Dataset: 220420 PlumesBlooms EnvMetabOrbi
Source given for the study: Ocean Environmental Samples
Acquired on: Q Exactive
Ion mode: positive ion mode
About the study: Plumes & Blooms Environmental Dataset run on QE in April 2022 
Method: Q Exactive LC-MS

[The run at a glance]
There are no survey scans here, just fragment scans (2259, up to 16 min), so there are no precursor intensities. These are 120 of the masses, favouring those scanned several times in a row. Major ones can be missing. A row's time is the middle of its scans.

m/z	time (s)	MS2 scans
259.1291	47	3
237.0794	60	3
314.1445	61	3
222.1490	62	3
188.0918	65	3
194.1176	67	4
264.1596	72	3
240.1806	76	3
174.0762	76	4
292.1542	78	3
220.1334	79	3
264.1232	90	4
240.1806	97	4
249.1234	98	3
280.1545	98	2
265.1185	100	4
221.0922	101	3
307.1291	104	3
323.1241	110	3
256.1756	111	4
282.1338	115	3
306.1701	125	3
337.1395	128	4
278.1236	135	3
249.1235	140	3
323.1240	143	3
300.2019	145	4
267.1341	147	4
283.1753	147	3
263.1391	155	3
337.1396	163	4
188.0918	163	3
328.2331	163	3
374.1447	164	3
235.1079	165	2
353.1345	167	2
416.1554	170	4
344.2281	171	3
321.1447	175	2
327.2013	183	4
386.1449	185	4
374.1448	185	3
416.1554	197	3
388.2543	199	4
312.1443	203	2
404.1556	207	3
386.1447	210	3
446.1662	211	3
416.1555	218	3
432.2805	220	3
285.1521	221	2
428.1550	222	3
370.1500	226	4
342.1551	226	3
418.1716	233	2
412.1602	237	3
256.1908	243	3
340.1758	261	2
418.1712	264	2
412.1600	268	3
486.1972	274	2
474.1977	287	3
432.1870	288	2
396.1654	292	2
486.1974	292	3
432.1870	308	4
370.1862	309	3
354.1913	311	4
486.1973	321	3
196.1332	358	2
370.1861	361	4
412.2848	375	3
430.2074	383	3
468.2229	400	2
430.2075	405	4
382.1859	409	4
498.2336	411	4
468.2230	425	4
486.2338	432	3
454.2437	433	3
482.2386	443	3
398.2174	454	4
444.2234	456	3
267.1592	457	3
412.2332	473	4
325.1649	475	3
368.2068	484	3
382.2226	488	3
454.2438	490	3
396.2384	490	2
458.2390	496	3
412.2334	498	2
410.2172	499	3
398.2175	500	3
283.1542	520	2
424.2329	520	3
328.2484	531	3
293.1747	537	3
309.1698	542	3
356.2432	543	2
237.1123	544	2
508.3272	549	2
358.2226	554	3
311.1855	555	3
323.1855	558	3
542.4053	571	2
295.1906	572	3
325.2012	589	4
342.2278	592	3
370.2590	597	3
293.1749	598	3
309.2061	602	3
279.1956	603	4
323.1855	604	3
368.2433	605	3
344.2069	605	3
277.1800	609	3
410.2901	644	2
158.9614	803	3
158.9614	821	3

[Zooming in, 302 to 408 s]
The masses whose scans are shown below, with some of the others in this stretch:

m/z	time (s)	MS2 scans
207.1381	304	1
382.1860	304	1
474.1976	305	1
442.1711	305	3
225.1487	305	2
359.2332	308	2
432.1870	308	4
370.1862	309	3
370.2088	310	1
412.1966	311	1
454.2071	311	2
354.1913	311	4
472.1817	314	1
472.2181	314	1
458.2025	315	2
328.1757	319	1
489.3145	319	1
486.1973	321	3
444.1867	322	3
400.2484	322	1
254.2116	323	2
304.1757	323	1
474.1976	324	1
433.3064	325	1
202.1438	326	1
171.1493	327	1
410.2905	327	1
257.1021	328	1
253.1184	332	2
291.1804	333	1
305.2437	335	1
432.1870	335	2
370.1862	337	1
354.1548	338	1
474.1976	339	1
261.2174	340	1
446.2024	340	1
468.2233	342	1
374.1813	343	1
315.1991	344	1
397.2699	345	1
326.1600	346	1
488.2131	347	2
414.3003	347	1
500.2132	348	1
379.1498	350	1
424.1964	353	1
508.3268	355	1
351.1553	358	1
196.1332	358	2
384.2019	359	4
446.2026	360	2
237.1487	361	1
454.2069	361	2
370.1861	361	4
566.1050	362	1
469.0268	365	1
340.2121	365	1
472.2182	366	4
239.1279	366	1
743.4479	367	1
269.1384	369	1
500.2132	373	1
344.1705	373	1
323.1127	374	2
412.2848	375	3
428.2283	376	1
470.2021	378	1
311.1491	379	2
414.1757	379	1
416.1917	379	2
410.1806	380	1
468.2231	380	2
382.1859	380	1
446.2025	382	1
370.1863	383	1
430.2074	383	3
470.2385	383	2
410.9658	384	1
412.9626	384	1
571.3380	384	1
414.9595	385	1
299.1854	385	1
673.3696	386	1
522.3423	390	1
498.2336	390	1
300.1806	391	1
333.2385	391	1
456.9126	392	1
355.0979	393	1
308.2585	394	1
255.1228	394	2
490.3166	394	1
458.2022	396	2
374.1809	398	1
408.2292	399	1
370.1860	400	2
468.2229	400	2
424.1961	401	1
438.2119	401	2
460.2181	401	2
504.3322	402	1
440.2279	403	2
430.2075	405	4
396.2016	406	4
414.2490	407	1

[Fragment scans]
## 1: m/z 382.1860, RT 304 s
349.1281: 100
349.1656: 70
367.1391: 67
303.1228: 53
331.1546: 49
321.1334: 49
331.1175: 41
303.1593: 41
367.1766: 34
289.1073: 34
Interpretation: Ion formula probably C19H28NO7+. Estimated probability 0.85.
Annotated peaks: m/z 321.1334 C17H21O6+ (C2H7NO lost); m/z 303.1593 C18H23O4+ (CH5NO3 lost); m/z 303.1228 C17H19O5+; m/z 289.1073 C16H17O5+

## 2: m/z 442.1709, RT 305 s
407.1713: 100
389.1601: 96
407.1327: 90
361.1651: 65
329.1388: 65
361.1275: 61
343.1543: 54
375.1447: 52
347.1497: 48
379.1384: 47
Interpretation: Ion C20H28NO10+, likely [M+NH4]+ of C20H24O10; structure open. Estimated probability 0.96.
Annotated peaks: m/z 379.1384 C19H23O8+ (CH5NO2 lost); m/z 361.1275 C19H21O7+; m/z 347.1497 C19H23O6+ (CH5NO4 lost); m/z 329.1388 C19H21O5+

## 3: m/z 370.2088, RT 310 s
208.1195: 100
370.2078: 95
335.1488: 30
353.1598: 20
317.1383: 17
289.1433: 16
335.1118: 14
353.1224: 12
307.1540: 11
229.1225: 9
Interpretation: Not annotated.

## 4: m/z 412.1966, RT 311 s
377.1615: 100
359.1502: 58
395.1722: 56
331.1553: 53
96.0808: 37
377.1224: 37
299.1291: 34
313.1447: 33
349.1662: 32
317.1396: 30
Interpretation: Ion formula C20H30NO8+; adduct and structure open. Estimated probability 1.00.
Annotated peaks: m/z 359.1502 C20H23O6+ (2 H2O + NH3 lost); m/z 331.1553 C19H23O5+; m/z 317.1396 C18H21O5+; m/z 313.1447 C19H21O4+; m/z 299.1291 C18H19O4+

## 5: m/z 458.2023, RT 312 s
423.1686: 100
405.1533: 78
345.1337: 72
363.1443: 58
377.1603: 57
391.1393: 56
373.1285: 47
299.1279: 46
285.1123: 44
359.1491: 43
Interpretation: Ion C21H32NO10+, likely [M+NH4]+ of C21H28O10; structure open. Estimated probability 0.96.
Annotated peaks: m/z 391.1393 C20H23O8+; m/z 377.1603 C20H25O7+; m/z 373.1285 C20H21O7+; m/z 363.1443 C19H23O7+; m/z 359.1491 C20H23O6+; m/z 345.1337 C19H21O6+; m/z 299.1279 C18H19O4+

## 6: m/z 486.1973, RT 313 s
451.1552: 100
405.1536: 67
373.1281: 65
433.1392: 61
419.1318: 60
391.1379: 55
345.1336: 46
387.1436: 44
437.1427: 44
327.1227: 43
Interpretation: Ion formula C22H32NO11+; adduct and structure open. Estimated probability 0.99.
Annotated peaks: m/z 405.1536 C21H25O8+; m/z 387.1436 C21H23O7+; m/z 373.1281 C20H21O7+; m/z 345.1336 C19H21O6+; m/z 327.1227 C19H19O5+

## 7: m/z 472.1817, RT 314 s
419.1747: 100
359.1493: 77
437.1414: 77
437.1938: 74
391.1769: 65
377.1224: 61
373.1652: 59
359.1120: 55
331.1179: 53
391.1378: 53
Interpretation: Ion formula C21H30NO11+; adduct and structure open. Estimated probability 0.99.
Annotated peaks: m/z 377.1224 C19H21O8+; m/z 359.1493 C20H23O6+; m/z 359.1120 C19H19O7+; m/z 331.1179 C18H19O6+

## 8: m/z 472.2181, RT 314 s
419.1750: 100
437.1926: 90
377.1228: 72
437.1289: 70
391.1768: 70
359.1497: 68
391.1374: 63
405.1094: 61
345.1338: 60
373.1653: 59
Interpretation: Ion formula C22H34NO10+; adduct and structure open.

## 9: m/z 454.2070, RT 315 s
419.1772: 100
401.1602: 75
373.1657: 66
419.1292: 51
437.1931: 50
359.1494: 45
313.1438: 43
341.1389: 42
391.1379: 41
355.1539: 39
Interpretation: Ion C22H32NO9+, likely [M+NH4]+ of C22H28O9; structure open. Estimated probability 0.96.
Annotated peaks: m/z 401.1602 C22H25O7+ (2 H2O + NH3 lost); m/z 373.1657 C21H25O6+; m/z 359.1494 C20H23O6+; m/z 355.1539 C21H23O5+; m/z 341.1389 C20H21O5+; m/z 313.1438 C19H21O4+

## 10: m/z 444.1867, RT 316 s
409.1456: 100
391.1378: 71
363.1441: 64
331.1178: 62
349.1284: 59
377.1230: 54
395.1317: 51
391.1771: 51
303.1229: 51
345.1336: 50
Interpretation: Ion C20H30NO10+, likely [M+NH4]+ of C20H26O10; structure open. Estimated probability 0.96.
Annotated peaks: m/z 377.1230 C19H21O8+; m/z 363.1441 C19H23O7+; m/z 349.1284 C18H21O7+; m/z 345.1336 C19H21O6+; m/z 331.1178 C18H19O6+; m/z 303.1229 C17H19O5+

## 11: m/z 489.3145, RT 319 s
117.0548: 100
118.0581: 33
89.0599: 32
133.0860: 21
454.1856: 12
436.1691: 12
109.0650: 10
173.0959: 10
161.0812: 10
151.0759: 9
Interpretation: Low-mass fragments fit 173.0959 C12H13O+, 161.0812 C7H13O4+, 151.0759 C9H11O2+, 133.0860 C6H13O3+, 117.0548 C5H9O3+, 109.0650 C7H9O+, 89.0599 C4H9O2+.

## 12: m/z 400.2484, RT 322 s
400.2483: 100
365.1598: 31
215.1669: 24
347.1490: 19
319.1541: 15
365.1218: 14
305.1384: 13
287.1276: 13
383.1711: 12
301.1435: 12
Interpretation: Ion formula probably C24H34NO4+.

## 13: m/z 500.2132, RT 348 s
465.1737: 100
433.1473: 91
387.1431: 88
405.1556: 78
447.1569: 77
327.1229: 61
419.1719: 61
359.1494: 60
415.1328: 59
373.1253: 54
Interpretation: Ion formula C23H34NO11+; adduct and structure open. Estimated probability 1.00.
Annotated peaks: m/z 405.1556 C21H25O8+; m/z 387.1431 C21H23O7+; m/z 359.1494 C20H23O6+

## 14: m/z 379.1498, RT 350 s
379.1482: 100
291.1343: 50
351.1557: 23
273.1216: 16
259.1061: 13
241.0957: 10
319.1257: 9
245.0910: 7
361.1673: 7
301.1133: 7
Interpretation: Ion formula probably C18H23N2O7+. Estimated probability 0.89.
Annotated peaks: m/z 379.1482 C18H23N2O7+ precursor; m/z 351.1557 C17H23N2O6+ (CO lost); m/z 291.1343 C15H19N2O4+ (C3H4O3 lost); m/z 273.1216 C12H19NO6+•; m/z 259.1061 C11H17NO6+•

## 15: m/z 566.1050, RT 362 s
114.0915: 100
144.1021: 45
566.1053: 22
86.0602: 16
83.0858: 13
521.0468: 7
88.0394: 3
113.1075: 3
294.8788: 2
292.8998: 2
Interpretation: Low-mass fragments fit 144.1021 C7H14NO2+, 114.0915 C6H12NO+, 86.0602 C4H8NO+, 83.0858 C6H11+.

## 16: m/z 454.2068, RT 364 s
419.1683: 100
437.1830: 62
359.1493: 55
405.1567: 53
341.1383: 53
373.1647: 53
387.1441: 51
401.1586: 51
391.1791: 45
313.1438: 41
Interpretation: Ion formula C22H32NO9+; adduct and structure open. Estimated probability 1.00.
Annotated peaks: m/z 387.1441 C21H23O7+; m/z 373.1647 C21H25O6+; m/z 359.1493 C20H23O6+; m/z 341.1383 C20H21O5+; m/z 313.1438 C19H21O4+

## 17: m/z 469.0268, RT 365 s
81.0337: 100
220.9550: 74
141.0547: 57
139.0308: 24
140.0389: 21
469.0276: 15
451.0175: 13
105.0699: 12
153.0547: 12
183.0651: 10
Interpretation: Precursor loses H2O to 451.0175. Low-mass fragments fit 153.0547 C8H9O3+, 141.0547 C7H9O3+, 105.0699 C8H9+, 81.0337 C5H5O+.

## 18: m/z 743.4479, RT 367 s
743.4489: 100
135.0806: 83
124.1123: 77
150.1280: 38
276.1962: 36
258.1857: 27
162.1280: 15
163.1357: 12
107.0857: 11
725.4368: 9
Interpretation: Precursor loses H2O to 725.4368. Tentative formulas, best first: C41H63N2O10+, score 0.62. If right, neutral C41H62N2O10, [M+H]+. If C41H63N2O10+: assigned ions: 725.4368 C41H61N2O9+, 276.1962 C17H26NO2+, 258.1857 C17H24NO+, 162.1280 C11H16N+, 150.1280 C10H16N+, 135.0806 C9H11O+, 124.1123 C8H14N+, 107.0857 C8H11+.

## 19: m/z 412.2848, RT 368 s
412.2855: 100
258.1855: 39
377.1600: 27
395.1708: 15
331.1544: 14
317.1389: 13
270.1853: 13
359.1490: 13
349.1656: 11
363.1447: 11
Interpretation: Ion formula C26H38NO3+; adduct and structure open.

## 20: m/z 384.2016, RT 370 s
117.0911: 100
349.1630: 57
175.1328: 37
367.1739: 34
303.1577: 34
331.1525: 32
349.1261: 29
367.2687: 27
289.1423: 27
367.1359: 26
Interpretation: Ion formula C19H30NO7+; adduct and structure open. A better scan would help confirm this.

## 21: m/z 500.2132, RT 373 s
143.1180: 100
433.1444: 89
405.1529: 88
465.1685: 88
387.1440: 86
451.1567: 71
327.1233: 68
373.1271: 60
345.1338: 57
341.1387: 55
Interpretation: Ion formula C23H34NO11+; adduct and structure open. Estimated probability 0.99.
Annotated peaks: m/z 387.1440 C21H23O7+; m/z 341.1387 C20H21O5+

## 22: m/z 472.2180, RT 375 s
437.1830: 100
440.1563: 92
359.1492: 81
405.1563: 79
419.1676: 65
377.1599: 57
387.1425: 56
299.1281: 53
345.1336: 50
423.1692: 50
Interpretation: Ion formula C22H34NO10+; adduct and structure open. Estimated probability 0.99.
Annotated peaks: m/z 377.1599 C20H25O7+; m/z 359.1492 C20H23O6+; m/z 345.1336 C19H21O6+

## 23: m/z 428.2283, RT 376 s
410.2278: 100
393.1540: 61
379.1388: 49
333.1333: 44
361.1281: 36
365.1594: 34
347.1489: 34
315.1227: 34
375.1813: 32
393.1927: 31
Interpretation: Ion C21H34NO8+, likely [M+NH4]+ of C21H30O8; structure open.

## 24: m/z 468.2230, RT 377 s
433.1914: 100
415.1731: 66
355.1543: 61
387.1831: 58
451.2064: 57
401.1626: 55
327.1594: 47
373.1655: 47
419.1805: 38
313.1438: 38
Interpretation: Ion C23H34NO9+, likely [M+NH4]+ of C23H30O9; structure open.

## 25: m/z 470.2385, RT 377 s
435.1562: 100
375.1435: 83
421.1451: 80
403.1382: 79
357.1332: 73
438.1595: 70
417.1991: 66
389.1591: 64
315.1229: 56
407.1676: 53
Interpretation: Ion formula C23H36NO9+; adduct and structure open.

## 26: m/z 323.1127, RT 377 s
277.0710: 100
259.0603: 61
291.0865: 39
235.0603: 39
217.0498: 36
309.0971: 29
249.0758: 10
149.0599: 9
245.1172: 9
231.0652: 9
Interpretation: Ion C16H19O7+, likely [M+H]+ of C16H18O7; structure open. Estimated probability 0.88.
Annotated peaks: m/z 309.0971 C15H17O7+ (CH2 lost); m/z 291.0865 C15H15O6+ (CH4O lost); m/z 277.0710 C14H13O6+ (C2H6O lost); m/z 259.0603 C14H11O5+; m/z 249.0758 C13H13O5+ (C3H6O2 lost); m/z 245.1172 C15H17O3+ (CH2O4 lost); m/z 235.0603 C12H11O5+ (C4H8O2 lost); m/z 231.0652 C13H11O4+ (C3H8O3 lost); m/z 217.0498 C12H9O4+; m/z 149.0599 C9H9O2+

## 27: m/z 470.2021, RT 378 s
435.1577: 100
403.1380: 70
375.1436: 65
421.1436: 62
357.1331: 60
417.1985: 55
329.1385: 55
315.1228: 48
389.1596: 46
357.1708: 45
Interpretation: Ion C22H32NO10+, likely [M+NH4]+ of C22H28O10; structure open. Estimated probability 0.93.
Annotated peaks: m/z 403.1380 C21H23O8+; m/z 389.1596 C21H25O7+; m/z 375.1436 C20H23O7+; m/z 357.1708 C21H25O5+; m/z 357.1331 C20H21O6+; m/z 329.1385 C19H21O5+

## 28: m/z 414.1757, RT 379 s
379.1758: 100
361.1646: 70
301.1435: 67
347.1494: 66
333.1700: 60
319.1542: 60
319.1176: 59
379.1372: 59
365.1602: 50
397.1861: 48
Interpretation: Ion formula C19H28NO9+; adduct and structure open. Estimated probability 1.00.
Annotated peaks: m/z 319.1542 C18H23O5+ (CH5NO4 lost); m/z 319.1176 C17H19O6+; m/z 301.1435 C18H21O4+

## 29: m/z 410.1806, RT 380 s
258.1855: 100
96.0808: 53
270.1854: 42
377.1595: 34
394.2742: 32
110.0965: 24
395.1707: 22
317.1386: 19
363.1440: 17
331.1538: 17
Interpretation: Ion formula C20H28NO8+; adduct and structure open. A better scan would help confirm this. Estimated probability 0.95.
Annotated peaks: m/z 363.1440 C19H23O7+ (CH5NO lost); m/z 331.1538 C19H23O5+ (CH5NO3 lost); m/z 317.1386 C18H21O5+ (C2H7NO3 lost); m/z 270.1854 C18H24NO+; m/z 258.1855 C17H24NO+

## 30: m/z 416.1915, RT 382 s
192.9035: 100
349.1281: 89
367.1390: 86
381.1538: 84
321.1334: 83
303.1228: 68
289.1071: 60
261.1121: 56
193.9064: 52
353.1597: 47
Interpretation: Ion C19H30NO9+, likely [M+NH4]+ of C19H26O9; structure open. Estimated probability 0.97.
Annotated peaks: m/z 381.1538 C19H25O8+ (H2O + NH3 lost); m/z 367.1390 C18H23O8+; m/z 353.1597 C18H25O7+ (CH5NO2 lost); m/z 349.1281 C18H21O7+; m/z 321.1334 C17H21O6+; m/z 303.1228 C17H19O5+; m/z 289.1071 C16H17O5+

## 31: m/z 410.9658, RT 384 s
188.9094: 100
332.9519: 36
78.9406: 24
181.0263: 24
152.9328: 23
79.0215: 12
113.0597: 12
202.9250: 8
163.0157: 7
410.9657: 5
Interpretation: Likely inorganic or metal-containing ion. Estimated probability 0.80.

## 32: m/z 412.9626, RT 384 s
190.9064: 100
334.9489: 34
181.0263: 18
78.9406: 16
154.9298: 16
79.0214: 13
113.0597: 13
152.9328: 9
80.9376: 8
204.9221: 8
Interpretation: Likely inorganic or metal-containing ion. Estimated probability 0.80.

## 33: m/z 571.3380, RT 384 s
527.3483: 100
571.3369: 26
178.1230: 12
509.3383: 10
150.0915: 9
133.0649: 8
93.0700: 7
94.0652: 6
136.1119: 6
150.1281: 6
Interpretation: Ion C32H47N2O7+, likely [M+H]+ of C32H46N2O7; structure open. Estimated probability 0.89.
Annotated peaks: m/z 571.3369 C32H47N2O7+ precursor; m/z 527.3483 C31H47N2O5+ (CO2 lost); m/z 509.3383 C31H45N2O4+ (CH2O3 lost); m/z 178.1230 C11H16NO+; m/z 150.1281 C10H16N+; m/z 150.0915 C9H12NO+; m/z 136.1119 C9H14N+; m/z 133.0649 C9H9O+; m/z 94.0652 C6H8N+; m/z 93.0700 C7H9+

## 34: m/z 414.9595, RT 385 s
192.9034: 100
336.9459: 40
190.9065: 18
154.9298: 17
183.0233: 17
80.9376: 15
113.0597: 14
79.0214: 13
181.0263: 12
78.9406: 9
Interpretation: Likely inorganic or metal-containing ion. Estimated probability 0.80.

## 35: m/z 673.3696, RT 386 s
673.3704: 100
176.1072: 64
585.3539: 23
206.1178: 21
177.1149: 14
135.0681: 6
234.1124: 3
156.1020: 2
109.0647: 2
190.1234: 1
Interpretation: Tentative formulas, best first: C36H53N2O10+, score 0.29.

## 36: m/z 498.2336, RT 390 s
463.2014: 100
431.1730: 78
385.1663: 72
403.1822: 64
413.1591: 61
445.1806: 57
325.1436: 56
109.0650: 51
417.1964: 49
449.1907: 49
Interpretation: Ion C24H36NO10+, likely [M+NH4]+ of C24H32O10; structure open. Estimated probability 0.96.
Annotated peaks: m/z 413.1591 C23H25O7+; m/z 109.0650 C7H9O+

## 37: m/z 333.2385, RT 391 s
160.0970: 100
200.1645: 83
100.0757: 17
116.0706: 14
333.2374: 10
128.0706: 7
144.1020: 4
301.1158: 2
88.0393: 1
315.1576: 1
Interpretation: Ion formula probably C16H33N2O5+. Estimated probability 0.57.
Annotated peaks: m/z 333.2374 C16H33N2O5+ precursor; m/z 200.1645 C11H22NO2+; m/z 160.0970 C7H14NO3+; m/z 128.0706 C6H10NO2+; m/z 116.0706 C5H10NO2+; m/z 100.0757 C5H10NO+
Structure candidates for C16H32N2O5 [M+H]+, most likely first: CCCCN(CCCC)C(=O)OCCN(CCO)CC(=O)OC (in silico) 0.10; something else 0.90

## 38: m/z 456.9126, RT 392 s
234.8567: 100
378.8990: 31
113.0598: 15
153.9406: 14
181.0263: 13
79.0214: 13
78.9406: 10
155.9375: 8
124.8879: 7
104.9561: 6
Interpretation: Likely inorganic or metal-containing ion. Estimated probability 0.80.

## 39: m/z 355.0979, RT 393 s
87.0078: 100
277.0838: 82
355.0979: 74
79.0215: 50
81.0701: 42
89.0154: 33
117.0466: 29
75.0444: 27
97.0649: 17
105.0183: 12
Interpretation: Low-mass fragments fit 105.0183 C3H5O4+, 97.0649 C6H9O+, 87.0078 C3H3O3+, 81.0701 C6H9+, 75.0444 C3H7O2+.

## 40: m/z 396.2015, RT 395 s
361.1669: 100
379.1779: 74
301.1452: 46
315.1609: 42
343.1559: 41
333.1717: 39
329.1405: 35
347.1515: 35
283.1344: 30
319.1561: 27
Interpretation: Ion formula C20H30NO7+; adduct and structure open. A better scan would help confirm this.

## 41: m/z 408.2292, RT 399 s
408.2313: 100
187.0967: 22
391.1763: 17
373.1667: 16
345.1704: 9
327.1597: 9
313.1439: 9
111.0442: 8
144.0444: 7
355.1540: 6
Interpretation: Low-mass fragments fit 111.0442 C6H7O2+.

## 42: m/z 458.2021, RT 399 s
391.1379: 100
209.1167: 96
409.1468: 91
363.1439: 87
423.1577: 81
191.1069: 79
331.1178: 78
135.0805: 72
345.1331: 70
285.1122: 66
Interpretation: Ion C21H32NO10+, likely [M+NH4]+ of C21H28O10; structure open. Estimated probability 0.93.
Annotated peaks: m/z 363.1439 C19H23O7+; m/z 345.1331 C19H21O6+; m/z 331.1178 C18H19O6+; m/z 209.1167 C12H17O3+; m/z 191.1069 C12H15O2+; m/z 135.0805 C9H11O+

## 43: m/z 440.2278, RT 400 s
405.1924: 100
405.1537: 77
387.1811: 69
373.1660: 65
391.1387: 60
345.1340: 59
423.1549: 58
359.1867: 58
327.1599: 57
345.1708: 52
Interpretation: Ion C22H34NO8+, likely [M+NH4]+ of C22H30O8; structure open. Estimated probability 0.95.
Annotated peaks: m/z 387.1811 C22H27O6+ (2 H2O + NH3 lost); m/z 359.1867 C21H27O5+; m/z 345.1708 C20H25O5+; m/z 345.1340 C19H21O6+; m/z 327.1599 C20H23O4+

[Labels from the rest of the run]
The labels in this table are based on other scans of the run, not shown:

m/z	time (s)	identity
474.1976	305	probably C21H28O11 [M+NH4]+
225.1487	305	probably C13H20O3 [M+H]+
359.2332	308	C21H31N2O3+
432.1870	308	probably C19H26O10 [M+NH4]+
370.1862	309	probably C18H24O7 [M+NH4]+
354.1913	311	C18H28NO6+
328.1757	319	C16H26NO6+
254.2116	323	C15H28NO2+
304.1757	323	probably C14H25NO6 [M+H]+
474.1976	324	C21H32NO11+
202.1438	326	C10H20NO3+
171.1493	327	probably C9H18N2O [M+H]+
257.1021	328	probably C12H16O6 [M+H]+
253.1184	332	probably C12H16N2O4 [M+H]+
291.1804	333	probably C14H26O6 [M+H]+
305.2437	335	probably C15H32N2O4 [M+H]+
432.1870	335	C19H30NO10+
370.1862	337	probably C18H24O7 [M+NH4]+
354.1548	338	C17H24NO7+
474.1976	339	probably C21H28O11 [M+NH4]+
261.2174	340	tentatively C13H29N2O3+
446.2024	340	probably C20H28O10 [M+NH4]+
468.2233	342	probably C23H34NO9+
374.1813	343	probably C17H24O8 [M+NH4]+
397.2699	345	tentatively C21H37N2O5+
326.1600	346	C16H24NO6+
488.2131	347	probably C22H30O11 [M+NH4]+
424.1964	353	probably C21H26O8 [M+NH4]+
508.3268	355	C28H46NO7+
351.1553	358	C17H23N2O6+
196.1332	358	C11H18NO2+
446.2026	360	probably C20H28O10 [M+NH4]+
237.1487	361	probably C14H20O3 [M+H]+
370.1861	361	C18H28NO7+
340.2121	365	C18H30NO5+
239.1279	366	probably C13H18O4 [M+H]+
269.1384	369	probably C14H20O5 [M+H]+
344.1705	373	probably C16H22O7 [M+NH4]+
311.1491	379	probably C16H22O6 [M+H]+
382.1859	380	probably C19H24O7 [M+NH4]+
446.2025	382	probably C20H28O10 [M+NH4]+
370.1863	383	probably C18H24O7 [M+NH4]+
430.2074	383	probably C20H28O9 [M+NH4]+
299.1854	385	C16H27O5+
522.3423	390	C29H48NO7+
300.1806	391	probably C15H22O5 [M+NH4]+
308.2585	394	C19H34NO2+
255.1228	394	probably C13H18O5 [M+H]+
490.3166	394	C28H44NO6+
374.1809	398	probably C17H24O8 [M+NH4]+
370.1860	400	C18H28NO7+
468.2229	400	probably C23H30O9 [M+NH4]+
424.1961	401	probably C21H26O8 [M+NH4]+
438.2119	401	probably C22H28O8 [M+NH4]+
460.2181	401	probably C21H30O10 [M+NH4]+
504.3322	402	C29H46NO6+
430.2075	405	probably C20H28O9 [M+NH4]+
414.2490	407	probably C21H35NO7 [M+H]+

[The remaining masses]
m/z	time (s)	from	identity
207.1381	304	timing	probably [M+H-H2O]+ of the molecule that gives 225.1487 (C13H20O3)
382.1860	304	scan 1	tentatively C19H28NO7+
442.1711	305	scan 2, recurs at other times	probably C20H24O10 [M+NH4]+ (perhaps background, or a peak's tail)
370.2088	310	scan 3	unknown
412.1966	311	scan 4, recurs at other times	C20H30NO8+ (perhaps background, or a peak's tail)
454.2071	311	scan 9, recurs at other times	probably C22H28O9 [M+NH4]+ (perhaps background, or a peak's tail)
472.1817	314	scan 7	C21H30NO11+
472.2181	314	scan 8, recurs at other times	probably C22H34NO10+ (perhaps background, or a peak's tail)
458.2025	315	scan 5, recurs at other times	probably C21H28O10 [M+NH4]+ (perhaps background, or a peak's tail)
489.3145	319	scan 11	unknown
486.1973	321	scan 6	C22H32NO11+
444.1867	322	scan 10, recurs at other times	probably C20H26O10 [M+NH4]+ (perhaps background, or a peak's tail)
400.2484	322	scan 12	tentatively C24H34NO4+
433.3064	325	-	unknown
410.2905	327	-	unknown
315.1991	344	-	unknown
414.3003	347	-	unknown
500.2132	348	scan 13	C23H34NO11+
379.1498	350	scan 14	tentatively C18H23N2O7+
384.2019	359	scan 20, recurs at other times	probably C19H30NO7+ (perhaps background, or a peak's tail)
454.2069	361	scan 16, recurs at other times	C22H32NO9+ (perhaps background, or a peak's tail)
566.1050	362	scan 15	unknown
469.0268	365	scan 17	unknown
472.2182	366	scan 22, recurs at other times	C22H34NO10+ (perhaps background, or a peak's tail)
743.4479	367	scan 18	unknown
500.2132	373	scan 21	C23H34NO11+
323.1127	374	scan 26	probably C16H18O7 [M+H]+
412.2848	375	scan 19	probably C26H38NO3+
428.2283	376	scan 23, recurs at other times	probably C21H30O8 [M+NH4]+ (perhaps background, or a peak's tail)
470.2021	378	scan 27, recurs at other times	probably C22H28O10 [M+NH4]+ (perhaps background, or a peak's tail)
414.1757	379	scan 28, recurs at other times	C19H28NO9+ (perhaps background, or a peak's tail)
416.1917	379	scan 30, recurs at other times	probably C19H26O9 [M+NH4]+ (perhaps background, or a peak's tail)
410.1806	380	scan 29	probably C20H28NO8+
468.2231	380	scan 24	probably C23H30O9 [M+NH4]+
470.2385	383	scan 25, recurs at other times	probably C23H36NO9+ (perhaps background, or a peak's tail)
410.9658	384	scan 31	probably an inorganic or metal-containing ion
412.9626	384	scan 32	probably an inorganic or metal-containing ion
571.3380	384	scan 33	probably C32H46N2O7 [M+H]+
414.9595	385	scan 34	probably an inorganic or metal-containing ion
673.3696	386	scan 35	unknown
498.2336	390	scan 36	probably C24H32O10 [M+NH4]+
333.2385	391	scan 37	tentatively C16H33N2O5+
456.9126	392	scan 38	probably an inorganic or metal-containing ion
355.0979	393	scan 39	unknown
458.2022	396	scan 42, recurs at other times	probably C21H28O10 [M+NH4]+ (perhaps background, or a peak's tail)
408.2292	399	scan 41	unknown
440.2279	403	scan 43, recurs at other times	probably C22H30O8 [M+NH4]+ (perhaps background, or a peak's tail)
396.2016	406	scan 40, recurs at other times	probably C20H30NO7+ (perhaps background, or a peak's tail)

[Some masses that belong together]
- At 305 s, 2 masses probably come from one molecule, C13H20O3: 225.1487 [M+H]+ and 207.1381 [M+H-H2O]+.